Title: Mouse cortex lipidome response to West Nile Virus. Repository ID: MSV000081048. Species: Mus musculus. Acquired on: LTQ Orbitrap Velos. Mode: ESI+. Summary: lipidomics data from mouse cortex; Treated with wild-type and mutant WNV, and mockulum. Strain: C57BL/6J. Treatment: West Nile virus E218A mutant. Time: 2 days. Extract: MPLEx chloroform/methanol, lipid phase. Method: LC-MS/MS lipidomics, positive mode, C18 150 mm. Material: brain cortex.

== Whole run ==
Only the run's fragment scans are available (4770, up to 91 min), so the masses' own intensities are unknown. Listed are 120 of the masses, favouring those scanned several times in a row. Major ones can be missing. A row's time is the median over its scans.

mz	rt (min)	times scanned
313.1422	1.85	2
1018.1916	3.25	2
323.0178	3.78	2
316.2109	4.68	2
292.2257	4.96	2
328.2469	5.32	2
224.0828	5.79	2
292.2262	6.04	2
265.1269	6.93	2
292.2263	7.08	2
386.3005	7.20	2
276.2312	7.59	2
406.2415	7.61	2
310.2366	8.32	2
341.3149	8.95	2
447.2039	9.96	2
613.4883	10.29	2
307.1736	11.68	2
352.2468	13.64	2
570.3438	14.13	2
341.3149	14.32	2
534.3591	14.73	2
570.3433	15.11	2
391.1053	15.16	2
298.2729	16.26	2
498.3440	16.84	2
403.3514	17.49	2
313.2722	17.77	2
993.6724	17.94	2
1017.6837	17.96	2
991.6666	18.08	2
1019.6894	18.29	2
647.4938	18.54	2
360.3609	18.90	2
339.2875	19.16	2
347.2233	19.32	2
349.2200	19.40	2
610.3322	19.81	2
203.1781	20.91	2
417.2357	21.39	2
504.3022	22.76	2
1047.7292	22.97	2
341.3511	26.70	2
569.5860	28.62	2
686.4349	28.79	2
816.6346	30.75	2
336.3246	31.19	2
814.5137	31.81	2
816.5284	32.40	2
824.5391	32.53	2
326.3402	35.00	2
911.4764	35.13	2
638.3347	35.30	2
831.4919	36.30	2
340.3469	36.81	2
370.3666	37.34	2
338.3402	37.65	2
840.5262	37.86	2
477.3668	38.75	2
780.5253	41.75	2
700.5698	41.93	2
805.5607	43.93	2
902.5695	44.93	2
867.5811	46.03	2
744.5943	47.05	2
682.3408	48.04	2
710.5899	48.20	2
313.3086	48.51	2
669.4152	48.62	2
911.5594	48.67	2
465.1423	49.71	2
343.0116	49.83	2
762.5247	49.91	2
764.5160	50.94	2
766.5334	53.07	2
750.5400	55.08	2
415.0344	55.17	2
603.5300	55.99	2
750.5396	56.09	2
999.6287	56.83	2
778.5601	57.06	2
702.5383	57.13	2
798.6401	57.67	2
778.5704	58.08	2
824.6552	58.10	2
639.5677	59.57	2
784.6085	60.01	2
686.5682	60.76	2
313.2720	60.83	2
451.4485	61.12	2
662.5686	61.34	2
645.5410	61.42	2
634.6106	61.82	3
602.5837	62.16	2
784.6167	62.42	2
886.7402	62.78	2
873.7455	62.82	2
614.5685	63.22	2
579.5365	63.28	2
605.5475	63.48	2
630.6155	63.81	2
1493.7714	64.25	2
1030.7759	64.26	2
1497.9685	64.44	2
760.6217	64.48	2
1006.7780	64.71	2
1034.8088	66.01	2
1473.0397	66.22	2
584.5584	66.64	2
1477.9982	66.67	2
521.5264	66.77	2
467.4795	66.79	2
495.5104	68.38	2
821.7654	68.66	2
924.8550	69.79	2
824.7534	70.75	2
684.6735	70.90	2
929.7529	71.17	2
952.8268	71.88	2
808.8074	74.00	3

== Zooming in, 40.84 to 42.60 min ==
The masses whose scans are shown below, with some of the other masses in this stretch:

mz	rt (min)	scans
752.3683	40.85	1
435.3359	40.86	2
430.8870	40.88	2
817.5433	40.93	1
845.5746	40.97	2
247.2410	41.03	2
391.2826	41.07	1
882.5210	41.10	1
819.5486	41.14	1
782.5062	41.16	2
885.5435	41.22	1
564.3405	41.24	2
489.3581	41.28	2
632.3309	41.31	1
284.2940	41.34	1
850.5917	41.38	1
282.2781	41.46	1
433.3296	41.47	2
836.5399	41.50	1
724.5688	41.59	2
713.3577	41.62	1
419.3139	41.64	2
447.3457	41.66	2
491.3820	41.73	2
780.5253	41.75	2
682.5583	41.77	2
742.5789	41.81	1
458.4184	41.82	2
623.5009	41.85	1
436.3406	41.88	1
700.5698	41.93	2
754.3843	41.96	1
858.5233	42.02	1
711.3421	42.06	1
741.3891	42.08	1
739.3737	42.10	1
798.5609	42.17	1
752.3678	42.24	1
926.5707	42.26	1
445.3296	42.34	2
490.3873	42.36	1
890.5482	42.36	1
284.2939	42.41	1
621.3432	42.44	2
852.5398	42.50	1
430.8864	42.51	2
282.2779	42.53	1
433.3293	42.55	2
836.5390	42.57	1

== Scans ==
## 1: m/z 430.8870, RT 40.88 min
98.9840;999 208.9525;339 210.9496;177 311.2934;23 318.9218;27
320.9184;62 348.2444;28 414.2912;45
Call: Likely inorganic or metal-containing ion. (p = 0.80)

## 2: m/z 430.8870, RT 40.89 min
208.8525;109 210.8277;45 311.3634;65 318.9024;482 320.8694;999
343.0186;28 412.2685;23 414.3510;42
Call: Likely inorganic or metal-containing ion. A better scan would help confirm this. (p = 0.72)

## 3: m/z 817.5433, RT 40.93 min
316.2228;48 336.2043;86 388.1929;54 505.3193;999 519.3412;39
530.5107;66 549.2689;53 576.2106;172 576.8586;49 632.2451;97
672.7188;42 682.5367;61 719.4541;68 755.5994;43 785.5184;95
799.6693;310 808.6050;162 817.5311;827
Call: Ion C48H73N4O7+, likely [M+NH4]+ of C48H69N3O7; structure open. Another ion of the same compound would help confirm this. (p = 0.72).
Fragment ions:
316.2228 C15H30N3O4+
505.3193 C32H43NO4+•
549.2689 C30H37N4O6+
719.4541 C45H59N4O4+
785.5184 C47H69N4O6+ (CH4O lost)

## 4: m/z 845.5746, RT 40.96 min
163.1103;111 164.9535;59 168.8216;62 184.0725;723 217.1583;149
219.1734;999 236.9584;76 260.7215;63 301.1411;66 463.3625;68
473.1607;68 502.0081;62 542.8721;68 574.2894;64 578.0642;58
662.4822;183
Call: Tentatively the lipid PC 40:9 (C48H78NO8P, [M+NH4]+). A better scan would help confirm this. (p = 0.69).
Fragment ions:
184.0725 C5H15NO4P+
217.1583 C15H21O+
219.1734 C15H23O+
301.1411 C11H26O7P+
574.2894 C31H45NO7P+

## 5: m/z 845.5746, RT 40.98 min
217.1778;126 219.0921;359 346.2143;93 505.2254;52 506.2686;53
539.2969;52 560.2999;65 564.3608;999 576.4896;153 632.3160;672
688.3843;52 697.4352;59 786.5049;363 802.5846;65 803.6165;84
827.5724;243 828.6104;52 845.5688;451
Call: Best ion formula, uncertain: C48H82N2O8P+. A better scan would help confirm this.

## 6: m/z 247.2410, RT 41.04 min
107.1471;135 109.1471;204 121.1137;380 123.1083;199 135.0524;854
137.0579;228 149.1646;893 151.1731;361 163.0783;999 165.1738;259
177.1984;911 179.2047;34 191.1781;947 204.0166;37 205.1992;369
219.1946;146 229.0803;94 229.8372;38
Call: The ion is C18H31+. A better scan would help confirm this. Much of the strong signal is not assigned to this ion.

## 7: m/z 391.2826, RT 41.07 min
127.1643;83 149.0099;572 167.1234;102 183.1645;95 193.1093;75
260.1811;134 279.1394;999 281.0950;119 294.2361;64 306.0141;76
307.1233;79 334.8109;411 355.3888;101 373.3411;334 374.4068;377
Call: Best ion formula, uncertain: C24H39O4+. A better scan would help confirm this.

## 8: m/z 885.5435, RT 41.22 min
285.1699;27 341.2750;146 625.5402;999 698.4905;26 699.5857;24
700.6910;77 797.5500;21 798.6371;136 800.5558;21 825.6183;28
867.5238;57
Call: Ion C47H82O13P+, likely [M+H]+ of C47H81O13P; structure open. (p = 0.92). Likely class: Glycerophospholipids. A better scan would help confirm this.
Fragment ions:
625.5402 C38H73O6+

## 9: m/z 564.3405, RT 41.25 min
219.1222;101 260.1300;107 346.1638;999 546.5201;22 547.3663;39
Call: Candidate ion formulas, none certain: C33H46N3O5+ 0.19. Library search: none.

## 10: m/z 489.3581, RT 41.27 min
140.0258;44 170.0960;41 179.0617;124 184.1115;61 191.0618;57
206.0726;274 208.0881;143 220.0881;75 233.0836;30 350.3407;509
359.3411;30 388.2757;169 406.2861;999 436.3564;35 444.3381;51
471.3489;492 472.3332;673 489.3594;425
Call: Neutral losses: NH3 to 472.3332, H2O to 471.3489. Candidate ion formulas, none certain: C30H50ClN2O+ 0.22. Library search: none.

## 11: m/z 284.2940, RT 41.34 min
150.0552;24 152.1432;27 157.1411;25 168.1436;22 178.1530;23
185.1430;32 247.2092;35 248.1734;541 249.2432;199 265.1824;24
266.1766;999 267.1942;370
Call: Best ion formula, uncertain: C18H38NO+. Much of the strong signal is not assigned to this ion.

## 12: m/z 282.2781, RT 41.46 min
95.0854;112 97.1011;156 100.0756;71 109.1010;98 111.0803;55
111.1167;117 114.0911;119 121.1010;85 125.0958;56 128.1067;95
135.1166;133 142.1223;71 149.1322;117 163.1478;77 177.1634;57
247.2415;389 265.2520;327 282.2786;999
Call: Tentatively the lipid FA 18:1 amide (C18H35NO, [M+H]+). (p = 0.50).
Fragment ions:
95.0854 C7H11+ (C11H25NO lost)
97.1011 C7H13+ (C11H23NO lost)
100.0756 C5H10NO+ (C13H26 lost)
109.1010 C8H13+ (C10H23NO lost)
111.0803 C7H11O+ (C11H25N lost)
111.1167 C8H15+ (C10H21NO lost)
114.0911 C6H12NO+ (C12H24 lost)
121.1010 C9H13+
125.0958 C8H13O+ (C10H23N lost)
128.1067 C7H14NO+ (C11H22 lost)
135.1166 C10H15+
142.1223 C8H16NO+ (C10H20 lost)
149.1322 C11H17+
247.2415 C18H31+ (H2O + NH3 lost)
265.2520 C18H33O+ (NH3 lost)
282.2786 C18H36NO+ (precursor)

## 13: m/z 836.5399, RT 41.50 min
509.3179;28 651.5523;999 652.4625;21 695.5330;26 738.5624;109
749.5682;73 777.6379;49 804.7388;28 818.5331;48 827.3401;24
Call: Best ion formula, uncertain: C46H79NO10P+. (p = 0.70). Likely class: Glycerophospholipids. A better scan would help confirm this.
Fragment ions:
651.5523 C40H75O6+ (C6H4NO4P lost)
818.5331 C46H77NO9P+ (H2O lost)

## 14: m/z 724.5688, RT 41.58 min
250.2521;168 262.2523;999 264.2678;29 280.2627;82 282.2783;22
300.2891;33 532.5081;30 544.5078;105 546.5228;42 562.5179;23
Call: Tentatively the lipid HexCer 36:3;O2 (C42H77NO8, [M+H]+). (p = 0.62).
Fragment ions:
250.2521 C17H32N+
262.2523 C18H32N+
280.2627 C18H34NO+
544.5078 C36H66NO2+ (C6H12O6 lost)
546.5228 C36H68NO2+ (C6H10O6 lost)

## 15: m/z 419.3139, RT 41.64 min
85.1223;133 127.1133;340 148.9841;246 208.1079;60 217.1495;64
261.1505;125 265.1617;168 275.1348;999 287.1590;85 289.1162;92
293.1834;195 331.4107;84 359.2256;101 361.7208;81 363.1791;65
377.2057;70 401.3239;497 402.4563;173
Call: The ion is C26H43O4+. A better scan would help confirm this. Much of the strong signal is not assigned to this ion.

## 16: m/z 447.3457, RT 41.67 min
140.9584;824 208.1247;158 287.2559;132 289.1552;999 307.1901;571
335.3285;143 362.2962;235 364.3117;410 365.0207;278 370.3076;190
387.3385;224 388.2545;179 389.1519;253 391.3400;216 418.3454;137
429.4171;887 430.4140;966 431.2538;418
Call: Best ion formula, uncertain: C28H47O4+. A better scan would help confirm this. Much of the strong signal is not assigned to this ion.

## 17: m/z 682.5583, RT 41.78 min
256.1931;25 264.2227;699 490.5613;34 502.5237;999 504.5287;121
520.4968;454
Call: Best ion formula, uncertain: C40H76NO7+. A better scan would help confirm this.

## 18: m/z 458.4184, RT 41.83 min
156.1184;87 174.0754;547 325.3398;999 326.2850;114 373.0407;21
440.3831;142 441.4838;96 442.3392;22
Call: The ion is C27H56NO4+. A better scan would help confirm this.

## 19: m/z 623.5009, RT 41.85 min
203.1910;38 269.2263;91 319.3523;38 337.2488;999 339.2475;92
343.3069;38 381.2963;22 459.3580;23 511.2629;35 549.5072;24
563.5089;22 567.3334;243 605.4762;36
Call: The ion is C41H67O4+. A better scan would help confirm this. Much of the strong signal is not assigned to this ion.

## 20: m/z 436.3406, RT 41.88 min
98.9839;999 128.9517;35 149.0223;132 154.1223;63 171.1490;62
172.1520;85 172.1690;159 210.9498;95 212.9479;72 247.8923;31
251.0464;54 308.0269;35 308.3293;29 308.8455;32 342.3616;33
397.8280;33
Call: Best ion formula, uncertain: C26H46NO4+. A better scan would help confirm this. Much of the strong signal is not assigned to this ion.

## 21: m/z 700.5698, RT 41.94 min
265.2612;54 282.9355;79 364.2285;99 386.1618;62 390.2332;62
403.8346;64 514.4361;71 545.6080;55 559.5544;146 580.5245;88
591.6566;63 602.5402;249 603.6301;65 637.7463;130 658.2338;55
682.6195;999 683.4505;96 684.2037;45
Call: The ion is C40H78NO8+. A better scan would help confirm this.

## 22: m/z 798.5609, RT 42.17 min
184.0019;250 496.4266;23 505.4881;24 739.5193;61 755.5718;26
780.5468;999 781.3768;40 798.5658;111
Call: Best ion formula, uncertain: C44H81NO9P+. A better scan would help confirm this.

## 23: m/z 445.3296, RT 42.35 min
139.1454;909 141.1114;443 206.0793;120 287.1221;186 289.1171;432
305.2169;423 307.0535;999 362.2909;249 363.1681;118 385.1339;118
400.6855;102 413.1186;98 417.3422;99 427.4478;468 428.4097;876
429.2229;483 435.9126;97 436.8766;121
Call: Likely siloxane background ion. A better scan would help confirm this. (p = 0.93)

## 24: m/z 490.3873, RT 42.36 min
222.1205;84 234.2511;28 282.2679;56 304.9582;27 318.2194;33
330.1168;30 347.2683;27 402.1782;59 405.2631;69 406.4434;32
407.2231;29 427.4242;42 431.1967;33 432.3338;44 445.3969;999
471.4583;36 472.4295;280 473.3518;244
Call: Best ion formula, uncertain: C30H52NO4+. Much of the strong signal is not assigned to this ion.

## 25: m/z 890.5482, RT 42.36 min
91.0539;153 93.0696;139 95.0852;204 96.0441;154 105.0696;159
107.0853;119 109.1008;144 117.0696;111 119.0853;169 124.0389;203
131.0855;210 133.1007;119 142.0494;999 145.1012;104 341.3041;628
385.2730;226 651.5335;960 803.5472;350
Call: Low-mass fragments fit 145.1012 C11H13+, 142.0494 C6H8NO3+, 133.1007 C10H13+, 131.0855 C10H11+, 119.0853 C9H11+, 117.0696 C9H9+, 109.1008 C8H13+, 107.0853 C8H11+, 105.0696 C8H9+, 96.0441 C5H6NO+, 95.0852 C7H11+, 93.0696 C7H9+, 91.0539 C7H7+. Commonly read as 91.0539 (benzyl or tropylium), though other structures fit. Formula: undetermined. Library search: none.

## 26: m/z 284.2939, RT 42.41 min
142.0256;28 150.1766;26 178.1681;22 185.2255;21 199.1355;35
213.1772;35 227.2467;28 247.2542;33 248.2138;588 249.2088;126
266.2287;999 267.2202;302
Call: Best ion formula, uncertain: C18H38NO+. A better scan would help confirm this. Much of the strong signal is not assigned to this ion.

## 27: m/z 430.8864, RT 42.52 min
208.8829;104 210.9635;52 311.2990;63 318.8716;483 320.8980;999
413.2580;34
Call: Likely inorganic or metal-containing ion. A better scan would help confirm this. (p = 0.78)

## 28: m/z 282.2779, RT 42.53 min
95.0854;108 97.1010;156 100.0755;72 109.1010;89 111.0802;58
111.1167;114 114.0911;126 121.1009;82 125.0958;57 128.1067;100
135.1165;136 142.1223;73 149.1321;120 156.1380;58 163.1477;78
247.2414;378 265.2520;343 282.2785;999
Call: Tentatively the lipid FA 18:1 amide (C18H35NO, [M+H]+). (p = 0.50).
Fragment ions:
95.0854 C7H11+ (C11H25NO lost)
97.1010 C7H13+ (C11H23NO lost)
100.0755 C5H10NO+ (C13H26 lost)
109.1010 C8H13+ (C10H23NO lost)
111.0802 C7H11O+ (C11H25N lost)
111.1167 C8H15+ (C10H21NO lost)
114.0911 C6H12NO+ (C12H24 lost)
121.1009 C9H13+
125.0958 C8H13O+ (C10H23N lost)
128.1067 C7H14NO+ (C11H22 lost)
135.1165 C10H15+
142.1223 C8H16NO+ (C10H20 lost)
149.1321 C11H17+
156.1380 C9H18NO+ (C9H18 lost)
247.2414 C18H31+ (H2O + NH3 lost)
265.2520 C18H33O+ (NH3 lost)
282.2785 C18H36NO+ (precursor)

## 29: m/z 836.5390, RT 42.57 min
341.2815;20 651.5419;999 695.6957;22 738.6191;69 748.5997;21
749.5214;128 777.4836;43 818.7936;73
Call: Best ion formula, uncertain: C46H79NO10P+. (p = 0.76) Likely class: Glycerophospholipids.

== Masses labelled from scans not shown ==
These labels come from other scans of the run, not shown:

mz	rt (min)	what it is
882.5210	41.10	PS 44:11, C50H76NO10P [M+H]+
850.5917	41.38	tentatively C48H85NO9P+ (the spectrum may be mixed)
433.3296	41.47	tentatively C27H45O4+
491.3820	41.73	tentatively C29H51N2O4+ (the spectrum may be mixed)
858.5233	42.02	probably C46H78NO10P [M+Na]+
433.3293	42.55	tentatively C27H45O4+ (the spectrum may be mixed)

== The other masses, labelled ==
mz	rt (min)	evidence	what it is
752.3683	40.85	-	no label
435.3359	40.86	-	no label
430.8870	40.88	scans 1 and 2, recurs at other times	probably an inorganic or metal-containing ion (perhaps background, or a peak's tail)
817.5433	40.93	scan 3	probably C48H69N3O7 [M+NH4]+
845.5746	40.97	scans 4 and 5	tentatively PC 40:9, C48H78NO8P [M+NH4]+
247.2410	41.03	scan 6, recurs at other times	probably C18H31+ (the spectrum may be mixed) (perhaps background, or a peak's tail)
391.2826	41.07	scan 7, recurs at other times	tentatively C24H39O4+ (perhaps background, or a peak's tail)
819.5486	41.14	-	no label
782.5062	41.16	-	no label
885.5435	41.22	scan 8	probably C47H81O13P [M+H]+
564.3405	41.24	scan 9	no label
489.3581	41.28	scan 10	no label
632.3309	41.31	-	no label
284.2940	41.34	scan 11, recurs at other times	tentatively C18H38NO+ (the spectrum may be mixed) (perhaps background, or a peak's tail)
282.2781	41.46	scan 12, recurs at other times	tentatively FA 18:1 amide, C18H35NO [M+H]+, usually a lab contaminant (perhaps background, or a peak's tail)
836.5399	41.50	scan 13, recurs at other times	tentatively C46H79NO10P+ (perhaps background, or a peak's tail)
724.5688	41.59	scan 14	tentatively HexCer 36:3;O2, C42H77NO8 [M+H]+
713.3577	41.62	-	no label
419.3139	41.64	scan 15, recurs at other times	probably C26H43O4+ (the spectrum may be mixed) (perhaps background, or a peak's tail)
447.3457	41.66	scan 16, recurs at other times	tentatively C28H47O4+ (the spectrum may be mixed) (perhaps background, or a peak's tail)
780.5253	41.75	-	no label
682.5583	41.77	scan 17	tentatively C40H76NO7+
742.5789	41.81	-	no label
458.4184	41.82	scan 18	probably C27H56NO4+
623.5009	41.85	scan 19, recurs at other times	probably C41H67O4+ (the spectrum may be mixed) (perhaps background, or a peak's tail)
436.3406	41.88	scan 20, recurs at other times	tentatively C26H46NO4+ (the spectrum may be mixed) (perhaps background, or a peak's tail)
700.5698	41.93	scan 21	probably C40H78NO8+
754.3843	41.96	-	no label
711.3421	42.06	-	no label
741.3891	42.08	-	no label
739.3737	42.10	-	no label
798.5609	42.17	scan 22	tentatively C44H81NO9P+
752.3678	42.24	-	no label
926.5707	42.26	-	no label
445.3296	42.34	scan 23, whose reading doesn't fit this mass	no label
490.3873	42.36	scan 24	tentatively C30H52NO4+ (the spectrum may be mixed)
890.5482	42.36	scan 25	no label
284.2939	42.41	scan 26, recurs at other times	tentatively C18H38NO+ (the spectrum may be mixed) (perhaps background, or a peak's tail)
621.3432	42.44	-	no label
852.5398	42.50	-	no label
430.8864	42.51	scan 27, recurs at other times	probably an inorganic or metal-containing ion (perhaps background, or a peak's tail)
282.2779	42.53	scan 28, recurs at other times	tentatively FA 18:1 amide, C18H35NO [M+H]+, usually a lab contaminant (perhaps background, or a peak's tail)
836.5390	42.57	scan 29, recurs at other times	tentatively C46H79NO10P+ (perhaps background, or a peak's tail)